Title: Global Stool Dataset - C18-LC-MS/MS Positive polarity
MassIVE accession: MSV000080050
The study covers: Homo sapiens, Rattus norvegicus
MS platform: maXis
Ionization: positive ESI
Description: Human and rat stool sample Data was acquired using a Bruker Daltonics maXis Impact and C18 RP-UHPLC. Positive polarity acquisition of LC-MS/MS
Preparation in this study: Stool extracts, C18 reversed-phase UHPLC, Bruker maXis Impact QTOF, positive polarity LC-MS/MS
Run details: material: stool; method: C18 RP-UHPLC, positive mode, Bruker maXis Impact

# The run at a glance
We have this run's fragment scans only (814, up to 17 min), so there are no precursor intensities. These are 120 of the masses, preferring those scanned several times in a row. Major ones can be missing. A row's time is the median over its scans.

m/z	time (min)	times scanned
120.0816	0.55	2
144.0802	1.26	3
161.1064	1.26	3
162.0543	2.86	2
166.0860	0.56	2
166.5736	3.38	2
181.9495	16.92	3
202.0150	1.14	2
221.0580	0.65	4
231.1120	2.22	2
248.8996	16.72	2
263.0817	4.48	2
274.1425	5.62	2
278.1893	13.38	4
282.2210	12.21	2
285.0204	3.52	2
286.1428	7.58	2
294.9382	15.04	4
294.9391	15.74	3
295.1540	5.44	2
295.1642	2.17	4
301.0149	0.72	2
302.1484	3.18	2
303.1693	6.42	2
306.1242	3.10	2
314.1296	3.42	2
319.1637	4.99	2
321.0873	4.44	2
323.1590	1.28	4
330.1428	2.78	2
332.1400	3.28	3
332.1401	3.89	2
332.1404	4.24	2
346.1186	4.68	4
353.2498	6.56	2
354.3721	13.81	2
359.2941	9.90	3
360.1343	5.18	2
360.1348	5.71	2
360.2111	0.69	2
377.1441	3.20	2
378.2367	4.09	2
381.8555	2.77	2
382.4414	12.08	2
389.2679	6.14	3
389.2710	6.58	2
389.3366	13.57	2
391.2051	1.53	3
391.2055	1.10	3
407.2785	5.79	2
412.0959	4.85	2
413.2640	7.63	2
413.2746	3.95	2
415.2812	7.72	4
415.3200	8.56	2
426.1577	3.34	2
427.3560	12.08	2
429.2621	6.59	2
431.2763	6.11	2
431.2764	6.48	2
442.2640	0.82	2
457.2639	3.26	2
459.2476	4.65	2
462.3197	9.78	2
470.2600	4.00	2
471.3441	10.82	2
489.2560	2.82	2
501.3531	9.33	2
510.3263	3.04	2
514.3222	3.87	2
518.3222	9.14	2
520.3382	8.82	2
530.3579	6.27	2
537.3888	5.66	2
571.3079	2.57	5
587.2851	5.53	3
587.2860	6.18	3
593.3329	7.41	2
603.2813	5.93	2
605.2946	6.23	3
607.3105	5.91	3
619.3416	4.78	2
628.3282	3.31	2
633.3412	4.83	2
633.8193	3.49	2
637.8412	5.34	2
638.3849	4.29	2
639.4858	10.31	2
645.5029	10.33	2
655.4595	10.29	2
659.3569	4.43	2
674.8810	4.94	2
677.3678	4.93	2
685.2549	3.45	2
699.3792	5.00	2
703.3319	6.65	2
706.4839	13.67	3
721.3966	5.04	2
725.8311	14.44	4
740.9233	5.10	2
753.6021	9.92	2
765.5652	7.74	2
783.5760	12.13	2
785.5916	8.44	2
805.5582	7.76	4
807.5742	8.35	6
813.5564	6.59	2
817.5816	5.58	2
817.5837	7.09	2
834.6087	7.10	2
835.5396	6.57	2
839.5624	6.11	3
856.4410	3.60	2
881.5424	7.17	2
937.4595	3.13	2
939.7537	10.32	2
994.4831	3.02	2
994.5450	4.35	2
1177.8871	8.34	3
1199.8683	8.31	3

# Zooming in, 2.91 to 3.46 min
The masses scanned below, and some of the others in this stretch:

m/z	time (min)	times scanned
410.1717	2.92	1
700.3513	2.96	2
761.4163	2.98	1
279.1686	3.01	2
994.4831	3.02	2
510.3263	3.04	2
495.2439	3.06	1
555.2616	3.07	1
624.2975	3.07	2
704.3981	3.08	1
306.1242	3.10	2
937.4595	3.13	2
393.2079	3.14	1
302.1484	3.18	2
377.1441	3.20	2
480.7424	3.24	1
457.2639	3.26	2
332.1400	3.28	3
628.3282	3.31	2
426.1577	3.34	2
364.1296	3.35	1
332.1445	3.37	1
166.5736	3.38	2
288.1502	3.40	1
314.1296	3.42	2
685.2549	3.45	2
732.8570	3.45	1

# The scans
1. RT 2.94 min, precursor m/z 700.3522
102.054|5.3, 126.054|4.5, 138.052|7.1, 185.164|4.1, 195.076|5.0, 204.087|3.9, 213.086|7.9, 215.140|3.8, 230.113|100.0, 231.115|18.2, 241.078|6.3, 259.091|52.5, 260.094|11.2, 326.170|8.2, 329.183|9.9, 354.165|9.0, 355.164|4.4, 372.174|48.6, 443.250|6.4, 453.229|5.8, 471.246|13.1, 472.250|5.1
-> Tentatively CCC(C)C(NC(=O)C(CCC(=O)O)NC(=O)C(N)CCC(=O)O)C(=O)NC(C(=O)N1CCCC1C(=O)NC(CC(N)=O)C(=O)O)C(C)C or a related isomer (C30H49N7O12, [M+H]+). (p = 0.52).
Chance of each structure for C30H49N7O12 [M+H]+: 33% CCC(C)C(NC(=O)C(CCC(=O)O)NC(=O)C(N)CCC(=O)O)C(=O)NC(C(=O)N1CCCC1C(=O)NC(CC(N)=O)C(=O)O)C(C)C; 67% something else
Assigned peaks: m/z 102.054 C4H8NO2+; m/z 126.054 C6H8NO2+; m/z 185.164 C10H21N2O+; m/z 195.076 C9H11N2O3+; m/z 329.183 C19H25N2O3+; m/z 471.246 C26H35N2O6+

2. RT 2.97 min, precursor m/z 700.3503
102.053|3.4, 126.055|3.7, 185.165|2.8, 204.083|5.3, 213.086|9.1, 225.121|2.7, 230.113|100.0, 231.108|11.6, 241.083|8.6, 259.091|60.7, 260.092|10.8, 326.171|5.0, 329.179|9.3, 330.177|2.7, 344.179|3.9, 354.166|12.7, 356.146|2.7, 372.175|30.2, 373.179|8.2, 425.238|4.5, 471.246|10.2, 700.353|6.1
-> Tentatively CCC(C)C(NC(=O)C(CCC(=O)O)NC(=O)C(N)CCC(=O)O)C(=O)NC(C(=O)N1CCCC1C(=O)NC(CC(N)=O)C(=O)O)C(C)C or a related isomer (C30H49N7O12, [M+H]+). (p = 0.52).
Chance of each structure for C30H49N7O12 [M+H]+: 33% CCC(C)C(NC(=O)C(CCC(=O)O)NC(=O)C(N)CCC(=O)O)C(=O)NC(C(=O)N1CCCC1C(=O)NC(CC(N)=O)C(=O)O)C(C)C; 67% something else
Assigned peaks: m/z 231.108 C8H15N4O4+; m/z 241.083 C11H9N6O+; m/z 471.246 C26H35N2O6+; m/z 700.353 C30H50N7O12+ (precursor)

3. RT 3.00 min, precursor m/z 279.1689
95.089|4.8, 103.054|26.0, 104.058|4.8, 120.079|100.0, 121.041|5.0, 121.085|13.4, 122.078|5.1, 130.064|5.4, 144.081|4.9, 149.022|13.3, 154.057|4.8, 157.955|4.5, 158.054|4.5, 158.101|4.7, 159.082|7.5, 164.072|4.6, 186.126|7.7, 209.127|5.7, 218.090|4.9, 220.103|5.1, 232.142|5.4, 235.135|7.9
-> Ion C15H23N2O3+, likely [M+H]+ of C15H22N2O3; structure open. (p = 0.82). Class: Carboxylic acids and derivatives.
Assigned peaks: m/z 103.054 C8H7+ loss of C7H16N2O3; m/z 120.079 C8H10N+ loss of C7H13NO3; m/z 130.064 C9H8N+ loss of C6H15NO3; m/z 144.081 C10H10N+ loss of C5H13NO3; m/z 149.022 C8H5O3+ loss of C7H18N2; m/z 186.126 C13H16N+ loss of C2H7NO3; m/z 209.127 C11H17N2O2+ loss of C4H6O

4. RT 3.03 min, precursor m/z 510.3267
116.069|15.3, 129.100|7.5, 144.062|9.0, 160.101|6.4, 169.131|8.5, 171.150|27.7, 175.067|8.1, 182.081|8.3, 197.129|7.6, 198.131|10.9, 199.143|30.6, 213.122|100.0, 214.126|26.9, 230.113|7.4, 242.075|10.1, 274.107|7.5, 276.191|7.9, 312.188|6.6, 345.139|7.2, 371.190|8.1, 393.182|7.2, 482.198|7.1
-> Tentatively CC(C)C(N)C(=O)NC(C(=O)NC(C(=O)N1CCCC1C(=O)N1CCCC1C(=O)O)C(C)C)C(C)C or a related isomer (C25H43N5O6, [M+H]+). (p = 0.69). Class: Polypeptides. A better scan would help confirm this.
Assigned peaks: m/z 116.069 C5H10NO2+; m/z 182.081 C9H12NO3+; m/z 199.143 C10H19N2O2+; m/z 213.122 C10H17N2O3+; m/z 230.113 C9H16N3O4+; m/z 242.075 C9H12N3O5+; m/z 276.191 C12H26N3O4+; m/z 312.188 C15H26N3O4+ loss of C10H18N2O2; m/z 371.190 C16H27N4O6+ loss of C9H17N

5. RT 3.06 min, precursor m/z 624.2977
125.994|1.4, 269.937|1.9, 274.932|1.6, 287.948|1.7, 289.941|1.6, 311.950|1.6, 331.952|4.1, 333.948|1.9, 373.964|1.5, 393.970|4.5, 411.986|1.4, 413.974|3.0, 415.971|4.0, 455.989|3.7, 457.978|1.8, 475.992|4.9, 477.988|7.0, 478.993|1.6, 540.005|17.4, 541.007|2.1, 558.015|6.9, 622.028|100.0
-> Tentative composition C25H43N7NaO10+. This ion alone may not settle the call. Some main peaks are unassigned, so the spectrum may be mixed.

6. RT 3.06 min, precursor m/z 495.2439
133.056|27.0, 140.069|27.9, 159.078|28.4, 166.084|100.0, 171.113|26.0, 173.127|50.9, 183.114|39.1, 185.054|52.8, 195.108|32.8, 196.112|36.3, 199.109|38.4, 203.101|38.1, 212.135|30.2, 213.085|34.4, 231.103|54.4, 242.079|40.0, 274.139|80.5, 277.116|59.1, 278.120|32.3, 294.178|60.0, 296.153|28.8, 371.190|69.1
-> Ion C23H35N4O8+, likely [M+H]+ of C23H34N4O8; structure open. A better scan would help confirm this. (p = 0.88).
Chance of each structure for C23H34N4O8 [M+H]+: 14% CC(C)C(N)C(=O)NC(C(=O)NC(CCC(=O)O)C(=O)NC(Cc1ccccc1)C(=O)O)C(C)O (in silico); 86% something else
Assigned peaks: m/z 140.069 C7H10NO2+; m/z 159.078 C9H9N3+•; m/z 171.113 C8H15N2O2+; m/z 173.127 C8H17N2O2+; m/z 185.054 C7H9N2O4+; m/z 195.108 C5H15N4O4+; m/z 199.109 C12H13N3+•; m/z 203.101 C8H15N2O4+; m/z 213.085 C9H13N2O4+; m/z 231.103 C17H13N+•; m/z 242.079 C14H12NO3+; m/z 274.139 C11H20N3O5+; m/z 277.116 C14H17N2O4+; m/z 294.178 C15H24N3O3+; m/z 371.190 C16H27N4O6+ loss of C7H8O2

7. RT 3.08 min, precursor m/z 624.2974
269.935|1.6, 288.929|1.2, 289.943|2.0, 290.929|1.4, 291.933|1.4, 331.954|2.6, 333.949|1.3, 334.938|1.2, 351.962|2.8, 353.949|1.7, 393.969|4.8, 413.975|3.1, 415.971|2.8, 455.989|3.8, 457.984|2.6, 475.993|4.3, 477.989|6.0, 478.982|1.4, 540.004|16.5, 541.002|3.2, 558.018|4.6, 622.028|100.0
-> Tentative composition C25H43N7NaO10+. This ion alone may not settle the call. Some main peaks are unassigned, so the spectrum may be mixed.

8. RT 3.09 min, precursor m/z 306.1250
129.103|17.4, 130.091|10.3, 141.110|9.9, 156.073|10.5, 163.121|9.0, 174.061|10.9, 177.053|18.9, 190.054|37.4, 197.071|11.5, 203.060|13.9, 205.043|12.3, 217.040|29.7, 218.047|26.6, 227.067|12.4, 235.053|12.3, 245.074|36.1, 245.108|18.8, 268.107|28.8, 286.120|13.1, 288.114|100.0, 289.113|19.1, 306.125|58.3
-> Tentative composition C15H17FN3O3+. (p = 0.59). Class: Quinolines and derivatives.
Chance of each structure for C15H16FN3O3 [M+H]+: 46% Cn1cc(C(=O)O)c(=O)c2cc(F)c(N3CCNCC3)cc21; 54% something else
Assigned peaks: m/z 177.053 C10H9O3+ loss of C5H8FN3; m/z 217.040 C11H6FN2O2+ loss of C4H11NO; m/z 218.047 C11H7FN2O2+•; m/z 227.067 C12H9N3O2+•; m/z 245.108 C14H14FN2O+ loss of CH3NO2; m/z 288.114 C15H15FN3O2+ loss of H2O; m/z 306.125 C15H17FN3O3+ (precursor)

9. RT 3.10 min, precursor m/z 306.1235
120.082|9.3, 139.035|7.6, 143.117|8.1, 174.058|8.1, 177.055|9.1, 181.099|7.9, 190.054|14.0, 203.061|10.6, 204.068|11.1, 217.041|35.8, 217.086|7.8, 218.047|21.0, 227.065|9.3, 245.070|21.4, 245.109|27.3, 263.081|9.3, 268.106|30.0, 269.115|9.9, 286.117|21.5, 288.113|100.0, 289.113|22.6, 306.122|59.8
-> [M+H]+ of C15H16FN3O3; best candidate, uncertain: NCCNc1cc2c(cc1F)c(=O)c(C(=O)O)cn2C1CC1. (p = 0.70). Class: Quinolines and derivatives.
Chance of each structure for C15H16FN3O3 [M+H]+: 70% NCCNc1cc2c(cc1F)c(=O)c(C(=O)O)cn2C1CC1; 30% something else
Assigned peaks: m/z 120.082 C5H11FNO+ loss of C10H6N2O2; m/z 217.041 C11H6FN2O2+ loss of C4H11NO; m/z 217.086 C13H13O3+ loss of C2H4FN3; m/z 218.047 C11H7FN2O2+•; m/z 245.070 C13H10FN2O2+ loss of C2H7NO; m/z 263.081 C13H12FN2O3+ loss of C2H5N; m/z 268.106 C15H14N3O2+; m/z 286.117 C15H16N3O3+ loss of HF; m/z 288.113 C15H15FN3O2+ loss of H2O; m/z 306.122 C15H17FN3O3+ (precursor)

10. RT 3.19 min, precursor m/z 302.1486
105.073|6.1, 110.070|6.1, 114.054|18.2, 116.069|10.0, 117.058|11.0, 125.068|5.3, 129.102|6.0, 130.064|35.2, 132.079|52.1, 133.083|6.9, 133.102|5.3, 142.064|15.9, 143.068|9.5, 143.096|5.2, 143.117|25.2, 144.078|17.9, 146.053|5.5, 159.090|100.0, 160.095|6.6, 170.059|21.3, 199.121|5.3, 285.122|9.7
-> Likely trp-pro, NC(Cc1c[nH]c2ccccc12)C(=O)N1CCCC1C(=O)O or a close isomer (C16H19N3O3, [M+H]+). (p = 0.79). Class: Carboxylic acids and derivatives.
Assigned peaks: m/z 110.070 C5H8N3+ loss of C11H12O3; m/z 114.054 C5H8NO2+ loss of C11H12N2O; m/z 116.069 C5H10NO2+ loss of C11H10N2O; m/z 129.102 C6H13N2O+ loss of C10H7NO2; m/z 130.064 C9H8N+ loss of C7H12N2O3; m/z 132.079 C9H10N+ loss of C7H10N2O3; m/z 142.064 C10H8N+ loss of C6H12N2O3; m/z 143.117 C7H15N2O+ loss of C9H5NO2; m/z 159.090 C10H11N2+ loss of C6H9NO3; m/z 170.059 C11H8NO+ loss of C5H12N2O2; m/z 199.121 C13H15N2+ loss of C3H5NO3; m/z 285.122 C16H17N2O3+ loss of NH3

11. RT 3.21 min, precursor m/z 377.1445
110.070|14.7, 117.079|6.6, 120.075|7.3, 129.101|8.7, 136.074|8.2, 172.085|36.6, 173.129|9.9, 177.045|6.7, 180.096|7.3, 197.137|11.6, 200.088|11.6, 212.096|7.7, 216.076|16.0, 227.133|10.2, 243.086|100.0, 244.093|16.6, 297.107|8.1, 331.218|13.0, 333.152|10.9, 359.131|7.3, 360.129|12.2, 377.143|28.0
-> [M+H]+ of C17H20N4O6; best candidate, uncertain: Riboflavin, Cc1cc2nc3c(=O)[nH]c(=O)nc-3n(CC(O)C(O)C(O)CO)c2cc1C. (p = 0.70). Class: Pteridines and derivatives.
Chance of each structure for C17H20N4O6 [M+H]+: 70% Riboflavin, Cc1cc2nc3c(=O)[nH]c(=O)nc-3n(CC(O)C(O)C(O)CO)c2cc1C; 6% Cc1cc2nc(-c3nnco3)c(=O)n(CC(O)C(O)C(O)CO)c2cc1C; 5% Cc1cc2nc3[nH]c(=O)n(CC(O)C(O)C(O)CO)c(=O)c3nc2cc1C; 3% Cc1cccc2c1nc1c(=O)n(C)c(=O)nc-1n2CC(O)C(O)C(O)CO; 16% something else
Assigned peaks: m/z 110.070 C5H8N3+; m/z 129.101 C6H13N2O+; m/z 136.074 C8H10NO+; m/z 172.085 C10H10N3+; m/z 180.096 C5H14N3O4+ loss of C12H7NO2; m/z 197.137 C9H17N4O+ loss of C8H4O5; m/z 200.088 C7H12N4O3+•; m/z 216.076 C11H10N3O2+ loss of C6H11NO4; m/z 297.107 C13H17N2O6+ loss of C4H4N2; m/z 377.143 C17H21N4O6+ (precursor)

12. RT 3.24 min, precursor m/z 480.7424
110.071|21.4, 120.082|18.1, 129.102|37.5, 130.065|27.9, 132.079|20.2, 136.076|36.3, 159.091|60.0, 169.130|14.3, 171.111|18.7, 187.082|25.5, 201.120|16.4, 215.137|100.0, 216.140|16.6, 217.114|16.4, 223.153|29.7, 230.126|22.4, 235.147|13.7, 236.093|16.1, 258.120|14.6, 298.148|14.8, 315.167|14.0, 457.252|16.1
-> Small ions: 159.091 C10H11N2+, 130.065 C9H8N+, 129.102 C6H13N2O+.

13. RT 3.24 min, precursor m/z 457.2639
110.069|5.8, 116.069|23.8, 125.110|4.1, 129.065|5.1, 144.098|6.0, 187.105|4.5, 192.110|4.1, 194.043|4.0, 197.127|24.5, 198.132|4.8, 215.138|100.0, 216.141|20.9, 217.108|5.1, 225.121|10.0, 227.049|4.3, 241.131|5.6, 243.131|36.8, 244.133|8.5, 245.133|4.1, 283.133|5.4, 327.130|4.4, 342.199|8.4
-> Ion C21H37N4O7+, likely [M+H]+ of C21H36N4O7; structure open. A better scan would help confirm this. (p = 0.88).
Assigned peaks: m/z 116.069 C5H10NO2+; m/z 129.065 C5H9N2O2+; m/z 197.127 C10H17N2O2+; m/z 215.138 C10H19N2O3+; m/z 217.108 C11H13N4O+; m/z 225.121 C11H17N2O3+; m/z 241.131 C15H17N2O+; m/z 243.131 C11H19N2O4+; m/z 245.133 C19H17+; m/z 342.199 C16H28N3O5+ loss of C5H9NO2

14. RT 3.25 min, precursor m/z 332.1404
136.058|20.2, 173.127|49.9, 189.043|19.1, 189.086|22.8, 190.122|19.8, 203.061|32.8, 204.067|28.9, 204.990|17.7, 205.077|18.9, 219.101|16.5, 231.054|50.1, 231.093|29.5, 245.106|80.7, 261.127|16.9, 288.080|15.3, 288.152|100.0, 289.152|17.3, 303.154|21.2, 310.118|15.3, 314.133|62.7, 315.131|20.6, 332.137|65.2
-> Ion C17H19FN3O3+, likely [M+H]+ of C17H18FN3O3; structure open.

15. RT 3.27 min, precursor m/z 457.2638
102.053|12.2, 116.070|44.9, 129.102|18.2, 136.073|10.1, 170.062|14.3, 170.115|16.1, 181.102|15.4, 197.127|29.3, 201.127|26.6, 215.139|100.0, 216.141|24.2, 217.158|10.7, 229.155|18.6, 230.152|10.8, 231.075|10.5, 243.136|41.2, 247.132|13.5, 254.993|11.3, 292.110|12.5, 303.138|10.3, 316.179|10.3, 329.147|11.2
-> Ion C21H37N4O7+, likely [M+H]+ of C21H36N4O7; structure open. A better scan would help confirm this. (p = 0.82).
Assigned peaks: m/z 116.070 C5H10NO2+; m/z 129.102 C6H13N2O+; m/z 197.127 C10H17N2O2+; m/z 201.127 C14H17O+; m/z 215.139 C10H19N2O3+; m/z 217.158 C15H21O+; m/z 229.155 C14H19N3+•; m/z 230.152 C15H20NO+; m/z 231.075 C12H11N2O3+; m/z 243.136 C16H19O2+; m/z 247.132 C15H19O3+; m/z 329.147 C18H21N2O4+

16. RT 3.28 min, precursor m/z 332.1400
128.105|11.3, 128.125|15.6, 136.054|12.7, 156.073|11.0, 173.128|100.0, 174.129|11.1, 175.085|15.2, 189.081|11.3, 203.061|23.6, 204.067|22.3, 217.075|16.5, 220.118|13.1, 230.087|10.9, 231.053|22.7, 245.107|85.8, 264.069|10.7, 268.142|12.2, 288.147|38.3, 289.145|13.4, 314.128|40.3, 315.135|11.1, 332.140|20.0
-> Ion C17H19FN3O3+, likely [M+H]+ of C17H18FN3O3; structure open. (p = 1.00). Class: Quinolines and derivatives.
Assigned peaks: m/z 128.105 C7H14NO+; m/z 175.085 C10H11N2O+ loss of C7H8FNO2; m/z 189.081 C11H10FN2+ loss of C6H9NO3; m/z 203.061 C11H8FN2O+ loss of C6H11NO2; m/z 264.069 C16H9FN2O+•; m/z 268.142 C16H18N3O+ loss of CHFO2; m/z 288.147 C16H19FN3O+ loss of CO2; m/z 314.128 C17H17FN3O2+ loss of H2O; m/z 315.135 C17H18FN3O2+•; m/z 332.140 C17H19FN3O3+ (precursor)

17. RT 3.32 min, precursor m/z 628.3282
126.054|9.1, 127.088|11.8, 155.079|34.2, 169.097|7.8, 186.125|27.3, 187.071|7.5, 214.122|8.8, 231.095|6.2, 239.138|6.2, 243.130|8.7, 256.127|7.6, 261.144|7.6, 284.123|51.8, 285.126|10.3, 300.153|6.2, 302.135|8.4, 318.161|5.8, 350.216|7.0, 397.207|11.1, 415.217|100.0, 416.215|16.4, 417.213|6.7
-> Ion C27H46N7O10+, likely [M+H]+ of C27H45N7O10; structure open. (p = 0.94).
Chance of each structure for C27H45N7O10 [M+H]+: 8% CCC(C)C(NC(=O)C(CCC(=O)O)NC(=O)CNC(=O)C1CCCN1C(=O)C(NC(=O)C(N)CC(N)=O)C(C)C)C(=O)O (in silico); 3% CC(C)CC(NC(=O)C(CCC(=O)O)NC(=O)CNC(=O)C1CCCN1C(=O)C(NC(=O)C(N)CC(N)=O)C(C)C)C(=O)O (in silico); 89% something else
Assigned peaks: m/z 126.054 C6H8NO2+; m/z 155.079 C5H9N5O+•; m/z 169.097 C8H13N2O2+; m/z 214.122 C14H16NO+; m/z 239.138 C12H19N2O3+; m/z 243.130 C6H19N4O6+; m/z 256.127 C11H18N3O4+; m/z 318.161 C8H24N5O8+; m/z 415.217 C18H31N4O7+; m/z 416.215 C22H30N3O5+

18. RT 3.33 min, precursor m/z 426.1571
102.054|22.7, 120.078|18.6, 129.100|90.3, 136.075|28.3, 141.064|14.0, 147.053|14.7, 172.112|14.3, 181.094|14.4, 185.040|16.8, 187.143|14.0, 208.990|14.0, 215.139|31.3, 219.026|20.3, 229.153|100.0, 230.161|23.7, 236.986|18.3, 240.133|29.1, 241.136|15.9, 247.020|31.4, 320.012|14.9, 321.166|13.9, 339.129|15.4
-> Precursor loses C12H20O10 to 102.054. Small ions: 172.112 C12H14N+, 102.054 C4H8NO2+.

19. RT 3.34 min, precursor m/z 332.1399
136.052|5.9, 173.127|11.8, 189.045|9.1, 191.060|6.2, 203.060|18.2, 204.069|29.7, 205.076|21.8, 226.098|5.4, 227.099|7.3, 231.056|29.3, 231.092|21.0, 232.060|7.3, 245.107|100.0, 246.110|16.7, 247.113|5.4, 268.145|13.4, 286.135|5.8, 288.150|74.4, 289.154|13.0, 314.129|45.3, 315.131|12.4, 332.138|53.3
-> Ion C17H19FN3O3+, likely [M+H]+ of C17H18FN3O3; structure open. (p = 0.99). Class: Quinolines and derivatives.
Assigned peaks: m/z 189.045 C10H6FN2O+ loss of C7H13NO2; m/z 191.060 C10H8FN2O+ loss of C7H11NO2; m/z 204.069 C11H9FN2O+•; m/z 231.056 C12H8FN2O2+ loss of C5H11NO; m/z 231.092 C13H12FN2O+ loss of C4H7NO2; m/z 286.135 C16H17FN3O+ loss of CH2O2; m/z 288.150 C16H19FN3O+ loss of CO2; m/z 314.129 C17H17FN3O2+ loss of H2O; m/z 332.138 C17H19FN3O3+ (precursor)

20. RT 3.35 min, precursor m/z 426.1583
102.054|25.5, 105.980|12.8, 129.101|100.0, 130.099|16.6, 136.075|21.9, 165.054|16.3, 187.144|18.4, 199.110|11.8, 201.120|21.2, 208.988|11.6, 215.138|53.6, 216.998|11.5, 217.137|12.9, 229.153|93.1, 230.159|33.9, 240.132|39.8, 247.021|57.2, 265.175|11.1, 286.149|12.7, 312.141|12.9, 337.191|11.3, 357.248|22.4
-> Precursor loses C12H20O10 to 102.054. Small ions: 102.054 C4H8NO2+.

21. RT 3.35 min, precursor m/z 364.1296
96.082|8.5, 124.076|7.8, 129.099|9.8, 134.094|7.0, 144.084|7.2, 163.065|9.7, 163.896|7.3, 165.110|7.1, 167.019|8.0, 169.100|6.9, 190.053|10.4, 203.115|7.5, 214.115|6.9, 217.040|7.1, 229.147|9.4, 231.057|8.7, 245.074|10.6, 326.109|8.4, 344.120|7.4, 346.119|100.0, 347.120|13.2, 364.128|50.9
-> Ion C17H19FN3O5+, likely [M+H]+ of C17H18FN3O5; structure open. (p = 0.93). Class: Quinolines and derivatives. A better scan would help confirm this.
Assigned peaks: m/z 163.065 C9H8FN2+; m/z 169.100 C13H13+ loss of C4H6FN3O5; m/z 190.053 C10H7FN2O+•; m/z 217.040 C11H6FN2O2+ loss of C6H13NO3; m/z 231.057 C12H8FN2O2+ loss of C5H11NO3; m/z 344.120 C17H18N3O5+ loss of HF; m/z 346.119 C17H17FN3O4+ loss of H2O; m/z 364.128 C17H19FN3O5+ (precursor)

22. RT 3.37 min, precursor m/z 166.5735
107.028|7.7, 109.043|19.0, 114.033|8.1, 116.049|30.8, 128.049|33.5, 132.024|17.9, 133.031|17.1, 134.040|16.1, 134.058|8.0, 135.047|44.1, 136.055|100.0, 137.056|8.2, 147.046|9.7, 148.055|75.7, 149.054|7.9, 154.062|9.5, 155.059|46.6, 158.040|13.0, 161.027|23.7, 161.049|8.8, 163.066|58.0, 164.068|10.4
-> No confident match or formula.

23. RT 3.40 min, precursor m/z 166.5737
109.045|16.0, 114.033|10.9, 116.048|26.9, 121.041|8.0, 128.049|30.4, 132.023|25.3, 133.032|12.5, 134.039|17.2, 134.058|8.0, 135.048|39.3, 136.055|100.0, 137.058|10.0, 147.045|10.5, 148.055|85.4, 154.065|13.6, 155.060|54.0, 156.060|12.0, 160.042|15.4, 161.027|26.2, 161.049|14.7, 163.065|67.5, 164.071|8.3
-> No confident match or formula.

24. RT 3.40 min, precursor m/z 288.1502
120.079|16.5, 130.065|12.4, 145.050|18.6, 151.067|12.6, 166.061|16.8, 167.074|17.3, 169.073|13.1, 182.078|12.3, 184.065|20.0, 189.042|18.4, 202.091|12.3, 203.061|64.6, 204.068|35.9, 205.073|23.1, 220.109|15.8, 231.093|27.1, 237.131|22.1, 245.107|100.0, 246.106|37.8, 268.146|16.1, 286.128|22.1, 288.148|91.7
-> Composition C16H19FN3O+; not identified further. A better scan would help confirm this.

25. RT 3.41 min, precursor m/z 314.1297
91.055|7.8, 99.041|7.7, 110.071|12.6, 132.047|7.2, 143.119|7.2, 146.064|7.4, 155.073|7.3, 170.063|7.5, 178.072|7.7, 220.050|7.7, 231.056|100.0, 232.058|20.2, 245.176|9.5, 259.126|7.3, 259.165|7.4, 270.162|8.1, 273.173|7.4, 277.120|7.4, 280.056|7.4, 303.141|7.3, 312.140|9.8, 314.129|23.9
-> Composition C17H17FN3O2+; not identified further. This ion alone may not settle the call. (p = 0.93).
Assigned peaks: m/z 110.071 C5H8N3+; m/z 220.050 C10H7FN3O2+ loss of C7H10; m/z 231.056 C12H8FN2O2+ loss of C5H9N; m/z 314.129 C17H17FN3O2+ (precursor)

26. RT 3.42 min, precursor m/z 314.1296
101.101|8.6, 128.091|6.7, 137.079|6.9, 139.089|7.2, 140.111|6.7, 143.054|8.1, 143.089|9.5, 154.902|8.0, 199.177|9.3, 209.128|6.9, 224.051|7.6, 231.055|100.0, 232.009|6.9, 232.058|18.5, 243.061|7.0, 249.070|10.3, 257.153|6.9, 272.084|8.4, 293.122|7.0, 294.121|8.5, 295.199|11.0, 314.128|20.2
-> Composition C17H17FN3O2+; not identified further. This ion alone may not settle the call. (p = 0.95).
Assigned peaks: m/z 231.055 C12H8FN2O2+ loss of C5H9N; m/z 294.121 C17H16N3O2+ loss of HF; m/z 314.128 C17H17FN3O2+ (precursor)

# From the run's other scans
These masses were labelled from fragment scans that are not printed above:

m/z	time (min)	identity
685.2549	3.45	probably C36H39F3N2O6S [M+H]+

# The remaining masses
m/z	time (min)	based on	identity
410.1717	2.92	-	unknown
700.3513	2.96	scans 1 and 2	tentatively CCC(C)C(NC(=O)C(CCC(=O)O)NC(=O)C(N)CCC(=O)O)C(=O)NC(C(=O)N1CCCC1C(=O)NC(CC(N)=O)C(=O)O)C(C)C or an isomer, C30H49N7O12 [M+H]+
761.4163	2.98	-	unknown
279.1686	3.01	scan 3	probably C15H22N2O3 [M+H]+
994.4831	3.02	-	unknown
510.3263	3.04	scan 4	tentatively CC(C)C(N)C(=O)NC(C(=O)NC(C(=O)N1CCCC1C(=O)N1CCCC1C(=O)O)C(C)C)C(C)C or an isomer, C25H43N5O6 [M+H]+
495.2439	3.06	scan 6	probably C23H34N4O8 [M+H]+
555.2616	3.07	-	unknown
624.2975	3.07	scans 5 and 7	tentatively C25H43N7NaO10+ (the spectrum may be mixed)
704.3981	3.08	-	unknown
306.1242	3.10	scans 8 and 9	tentatively NCCNc1cc2c(cc1F)c(=O)c(C(=O)O)cn2C1CC1, C15H16FN3O3 [M+H]+
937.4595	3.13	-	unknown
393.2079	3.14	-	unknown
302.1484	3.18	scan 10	likely trp-pro or an isomer, C16H19N3O3 [M+H]+
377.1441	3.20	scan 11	tentatively Riboflavin, C17H20N4O6 [M+H]+
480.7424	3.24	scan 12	unknown
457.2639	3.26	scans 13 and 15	probably C21H36N4O7 [M+H]+
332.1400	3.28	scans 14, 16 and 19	probably C17H18FN3O3 [M+H]+
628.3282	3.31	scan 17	probably C27H45N7O10 [M+H]+
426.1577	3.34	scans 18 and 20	unknown
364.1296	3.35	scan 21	probably C17H18FN3O5 [M+H]+
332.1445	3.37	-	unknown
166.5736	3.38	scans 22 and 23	unknown
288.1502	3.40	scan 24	probably C16H19FN3O+
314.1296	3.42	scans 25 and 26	probably C17H17FN3O2+
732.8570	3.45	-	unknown